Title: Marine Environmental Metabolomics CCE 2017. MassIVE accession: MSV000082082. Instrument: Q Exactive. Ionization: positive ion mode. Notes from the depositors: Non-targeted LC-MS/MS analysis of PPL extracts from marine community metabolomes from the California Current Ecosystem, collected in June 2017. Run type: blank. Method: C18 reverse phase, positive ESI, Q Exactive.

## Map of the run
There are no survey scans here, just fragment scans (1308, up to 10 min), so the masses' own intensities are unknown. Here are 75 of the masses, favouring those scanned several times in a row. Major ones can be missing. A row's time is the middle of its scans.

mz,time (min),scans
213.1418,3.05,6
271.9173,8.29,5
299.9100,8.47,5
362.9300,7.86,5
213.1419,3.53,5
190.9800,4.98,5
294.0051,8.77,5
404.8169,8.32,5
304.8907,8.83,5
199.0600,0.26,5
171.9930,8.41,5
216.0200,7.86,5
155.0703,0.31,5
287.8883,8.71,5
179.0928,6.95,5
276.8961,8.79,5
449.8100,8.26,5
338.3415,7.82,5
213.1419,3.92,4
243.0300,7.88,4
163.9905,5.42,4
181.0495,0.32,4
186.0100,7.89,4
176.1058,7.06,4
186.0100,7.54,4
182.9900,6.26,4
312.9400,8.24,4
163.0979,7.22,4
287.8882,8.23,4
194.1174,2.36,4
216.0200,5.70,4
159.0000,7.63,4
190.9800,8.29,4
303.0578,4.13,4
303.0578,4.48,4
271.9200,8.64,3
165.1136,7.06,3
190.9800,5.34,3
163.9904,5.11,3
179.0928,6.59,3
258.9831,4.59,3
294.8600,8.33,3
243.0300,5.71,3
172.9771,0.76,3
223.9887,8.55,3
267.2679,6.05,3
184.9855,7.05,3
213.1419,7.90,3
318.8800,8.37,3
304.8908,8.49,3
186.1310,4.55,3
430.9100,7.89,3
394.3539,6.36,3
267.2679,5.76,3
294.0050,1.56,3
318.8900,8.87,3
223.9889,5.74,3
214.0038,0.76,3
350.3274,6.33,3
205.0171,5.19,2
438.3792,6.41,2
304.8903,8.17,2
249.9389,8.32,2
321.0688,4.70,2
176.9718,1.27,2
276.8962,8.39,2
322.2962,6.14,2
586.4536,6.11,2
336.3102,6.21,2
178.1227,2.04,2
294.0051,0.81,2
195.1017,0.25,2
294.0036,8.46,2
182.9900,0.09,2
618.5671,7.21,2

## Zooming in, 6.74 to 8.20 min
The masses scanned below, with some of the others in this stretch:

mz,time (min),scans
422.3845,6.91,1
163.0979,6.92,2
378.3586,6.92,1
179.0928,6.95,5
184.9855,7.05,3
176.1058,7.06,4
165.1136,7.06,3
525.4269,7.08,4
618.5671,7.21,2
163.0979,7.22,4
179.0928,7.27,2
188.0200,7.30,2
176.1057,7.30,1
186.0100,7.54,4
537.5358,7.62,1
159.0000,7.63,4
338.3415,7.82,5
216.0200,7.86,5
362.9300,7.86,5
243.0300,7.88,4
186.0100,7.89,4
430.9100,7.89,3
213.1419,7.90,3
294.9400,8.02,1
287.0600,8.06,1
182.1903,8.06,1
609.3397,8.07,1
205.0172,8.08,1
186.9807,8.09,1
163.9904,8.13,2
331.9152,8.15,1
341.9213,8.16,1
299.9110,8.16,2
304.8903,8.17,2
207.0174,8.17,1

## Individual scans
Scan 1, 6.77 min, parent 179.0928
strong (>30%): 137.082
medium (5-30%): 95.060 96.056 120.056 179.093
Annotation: Likely formula C8H10N4O ([M+H]+, ion C8H11N4O+).
Assigned peaks:
179.093 = C8H11N4O+ (precursor)
137.082 = C6H9N4+ (loss of C2H2O)
120.056 = C6H6N3+ (loss of C2H5NO)
96.056 = C4H6N3+ (loss of C4H5NO)
95.060 = C5H7N2+ (loss of C3H4N2O)

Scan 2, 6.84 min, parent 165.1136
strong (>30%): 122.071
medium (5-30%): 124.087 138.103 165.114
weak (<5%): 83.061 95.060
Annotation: Composition C8H13N4+; not identified further.
Assigned peaks:
165.114 = C8H13N4+ (precursor)
138.103 = C7H12N3+ (loss of HCN)
124.087 = C6H10N3+ (loss of C2H3N)
122.071 = C6H8N3+ (loss of C2H5N)

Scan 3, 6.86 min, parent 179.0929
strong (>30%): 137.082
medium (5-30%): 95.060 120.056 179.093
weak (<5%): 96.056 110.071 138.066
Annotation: Composition C8H11N4O+; not identified further.
Assigned peaks:
179.093 = C8H11N4O+ (precursor)
138.066 = C6H8N3O+ (loss of C2H3N)
137.082 = C6H9N4+ (loss of C2H2O)
120.056 = C6H6N3+ (loss of C2H5NO)
96.056 = C4H6N3+ (loss of C4H5NO)
95.060 = C5H7N2+ (loss of C3H4N2O)

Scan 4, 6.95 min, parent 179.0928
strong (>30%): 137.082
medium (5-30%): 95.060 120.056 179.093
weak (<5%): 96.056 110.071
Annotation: Composition C8H11N4O+; not identified further.
Assigned peaks:
179.093 = C8H11N4O+ (precursor)
137.082 = C6H9N4+ (loss of C2H2O)
120.056 = C6H6N3+ (loss of C2H5NO)
96.056 = C4H6N3+ (loss of C4H5NO)
95.060 = C5H7N2+ (loss of C3H4N2O)

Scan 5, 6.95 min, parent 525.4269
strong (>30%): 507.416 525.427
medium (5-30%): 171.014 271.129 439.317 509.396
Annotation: Ion C30H57N2O5+; neutral C30H56N2O5, RDBE 4; structure open.
Assigned peaks:
525.427 = C30H57N2O5+ (precursor)
509.396 = C29H53N2O5+ (loss of CH4)
507.416 = C30H55N2O4+ (loss of H2O)
439.317 = C24H43N2O5+ (loss of C6H14)
271.129 = C12H19N2O5+

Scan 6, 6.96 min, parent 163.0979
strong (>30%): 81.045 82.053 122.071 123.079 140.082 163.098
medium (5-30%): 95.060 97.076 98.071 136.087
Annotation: Composition C8H11N4+; not identified further.
Assigned peaks:
163.098 = C8H11N4+ (precursor)
136.087 = C7H10N3+ (loss of HCN)
123.079 = C6H9N3+•
122.071 = C6H8N3+ (loss of C2H3N)
98.071 = C4H8N3+ (loss of C4H3N)
97.076 = C5H9N2+ (loss of C3H2N2)
95.060 = C5H7N2+ (loss of C3H4N2)
81.045 = C4H5N2+ (loss of C4H6N2)

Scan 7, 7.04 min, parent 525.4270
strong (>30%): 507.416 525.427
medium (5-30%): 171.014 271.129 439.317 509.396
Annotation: Ion C30H57N2O5+; neutral C30H56N2O5, RDBE 4; structure open.
Assigned peaks:
525.427 = C30H57N2O5+ (precursor)
509.396 = C29H53N2O5+ (loss of CH4)
507.416 = C30H55N2O4+ (loss of H2O)
439.317 = C24H43N2O5+ (loss of C6H14)
271.129 = C12H19N2O5+

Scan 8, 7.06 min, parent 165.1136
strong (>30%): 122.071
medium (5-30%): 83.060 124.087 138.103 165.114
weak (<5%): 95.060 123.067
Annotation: Composition C8H13N4+; not identified further.
Assigned peaks:
165.114 = C8H13N4+ (precursor)
138.103 = C7H12N3+ (loss of HCN)
124.087 = C6H10N3+ (loss of C2H3N)
122.071 = C6H8N3+ (loss of C2H5N)
83.060 = C4H7N2+ (loss of C4H6N2)

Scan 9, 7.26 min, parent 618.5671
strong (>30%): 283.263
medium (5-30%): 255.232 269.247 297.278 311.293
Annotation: Tentative composition C36H76NO6+.
Assigned peaks:
311.293 = C20H39O2+
297.278 = C19H37O2+
283.263 = C18H35O2+
269.247 = C17H33O2+
255.232 = C16H31O2+
Candidates for C36H72O6 [M+NH4]+, with the chance of each:
2-[2-[2-(2-dodecoxyethoxy)ethoxy]ethoxy]ethyl hexadecanoate, CCCCCCCCCCCCCCCC(=O)OCCOCCOCCOCCOCCCCCCCCCCCC, p=0.10
CCCCCCCCCCCCCCCCCCCCCCCCCCCC(=O)OCCOCCOCCOCCO (in silico), p=0.09
2-(hydroxymethyl)-6-triacontan-2-yloxyoxane-3,4,5-triol, CCCCCCCCCCCCCCCCCCCCCCCCCCCCC(C)OC1OC(CO)C(O)C(O)C1O, p=0.03
not listed, p=0.78

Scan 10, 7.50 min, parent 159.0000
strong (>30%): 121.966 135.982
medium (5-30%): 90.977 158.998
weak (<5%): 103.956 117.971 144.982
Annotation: Likely inorganic or metal-containing ion.

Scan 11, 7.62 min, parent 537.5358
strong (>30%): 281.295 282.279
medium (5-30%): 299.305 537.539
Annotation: [M+H]+ of C34H68N2O2; probably N-[2-(hexadecanoylamino)ethyl]hexadecanamide, CCCCCCCCCCCCCCCC(=O)NCCNC(=O)CCCCCCCCCCCCCCC or a near isomer. Likely class: Fatty Acyls.
Assigned peaks:
537.539 = C34H69N2O2+ (precursor)
299.305 = C18H39N2O+
282.279 = C18H36NO+
281.295 = C18H37N2+

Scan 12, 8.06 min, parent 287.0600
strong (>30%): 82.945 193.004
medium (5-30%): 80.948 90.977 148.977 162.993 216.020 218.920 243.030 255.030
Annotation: Probably not a sample metabolite as such: iron adduct ion, FeC14H17NO2+.

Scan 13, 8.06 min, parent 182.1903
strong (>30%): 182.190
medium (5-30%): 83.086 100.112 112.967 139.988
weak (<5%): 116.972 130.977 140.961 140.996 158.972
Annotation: Tentative composition C12H24N+.

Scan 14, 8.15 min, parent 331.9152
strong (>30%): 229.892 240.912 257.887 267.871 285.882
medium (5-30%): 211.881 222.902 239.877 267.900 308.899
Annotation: Likely inorganic or metal-containing ion.

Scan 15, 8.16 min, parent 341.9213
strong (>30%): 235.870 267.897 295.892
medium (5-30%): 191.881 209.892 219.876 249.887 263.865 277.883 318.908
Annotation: Likely inorganic or metal-containing ion.

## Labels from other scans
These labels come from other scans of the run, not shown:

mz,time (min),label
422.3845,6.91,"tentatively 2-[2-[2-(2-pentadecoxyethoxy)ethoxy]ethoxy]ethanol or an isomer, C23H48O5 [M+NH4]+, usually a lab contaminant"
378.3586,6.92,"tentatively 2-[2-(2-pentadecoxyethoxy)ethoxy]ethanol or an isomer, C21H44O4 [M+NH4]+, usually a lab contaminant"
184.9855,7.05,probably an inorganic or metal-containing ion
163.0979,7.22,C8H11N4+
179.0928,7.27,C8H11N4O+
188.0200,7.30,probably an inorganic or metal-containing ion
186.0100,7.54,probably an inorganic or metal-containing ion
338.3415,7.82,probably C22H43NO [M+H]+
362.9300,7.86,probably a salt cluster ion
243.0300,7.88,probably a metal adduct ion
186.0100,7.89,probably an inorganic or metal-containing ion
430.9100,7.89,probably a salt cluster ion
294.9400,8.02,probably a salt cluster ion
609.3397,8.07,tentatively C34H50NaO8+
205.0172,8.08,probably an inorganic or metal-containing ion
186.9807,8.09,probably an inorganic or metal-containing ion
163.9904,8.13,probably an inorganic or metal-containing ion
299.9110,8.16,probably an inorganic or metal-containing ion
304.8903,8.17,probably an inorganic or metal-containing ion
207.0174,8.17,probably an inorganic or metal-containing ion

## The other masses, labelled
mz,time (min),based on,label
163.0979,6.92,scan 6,C8H11N4+
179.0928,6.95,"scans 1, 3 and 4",probably C8H10N4O [M+H]+
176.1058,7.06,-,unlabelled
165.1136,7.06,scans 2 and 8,C8H13N4+
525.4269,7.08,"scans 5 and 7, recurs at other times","C30H57N2O5+ (perhaps background, or a peak's tail)"
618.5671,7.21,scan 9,tentatively C36H76NO6+
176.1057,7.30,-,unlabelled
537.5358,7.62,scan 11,"likely N-[2-(hexadecanoylamino)ethyl]hexadecanamide or an isomer, C34H68N2O2 [M+H]+, usually a lab contaminant"
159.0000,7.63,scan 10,probably an inorganic or metal-containing ion
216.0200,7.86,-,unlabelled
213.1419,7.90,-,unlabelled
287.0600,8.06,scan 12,probably an iron adduct ion
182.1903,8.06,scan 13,tentatively C12H24N+
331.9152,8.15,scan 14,probably an inorganic or metal-containing ion
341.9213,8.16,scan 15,probably an inorganic or metal-containing ion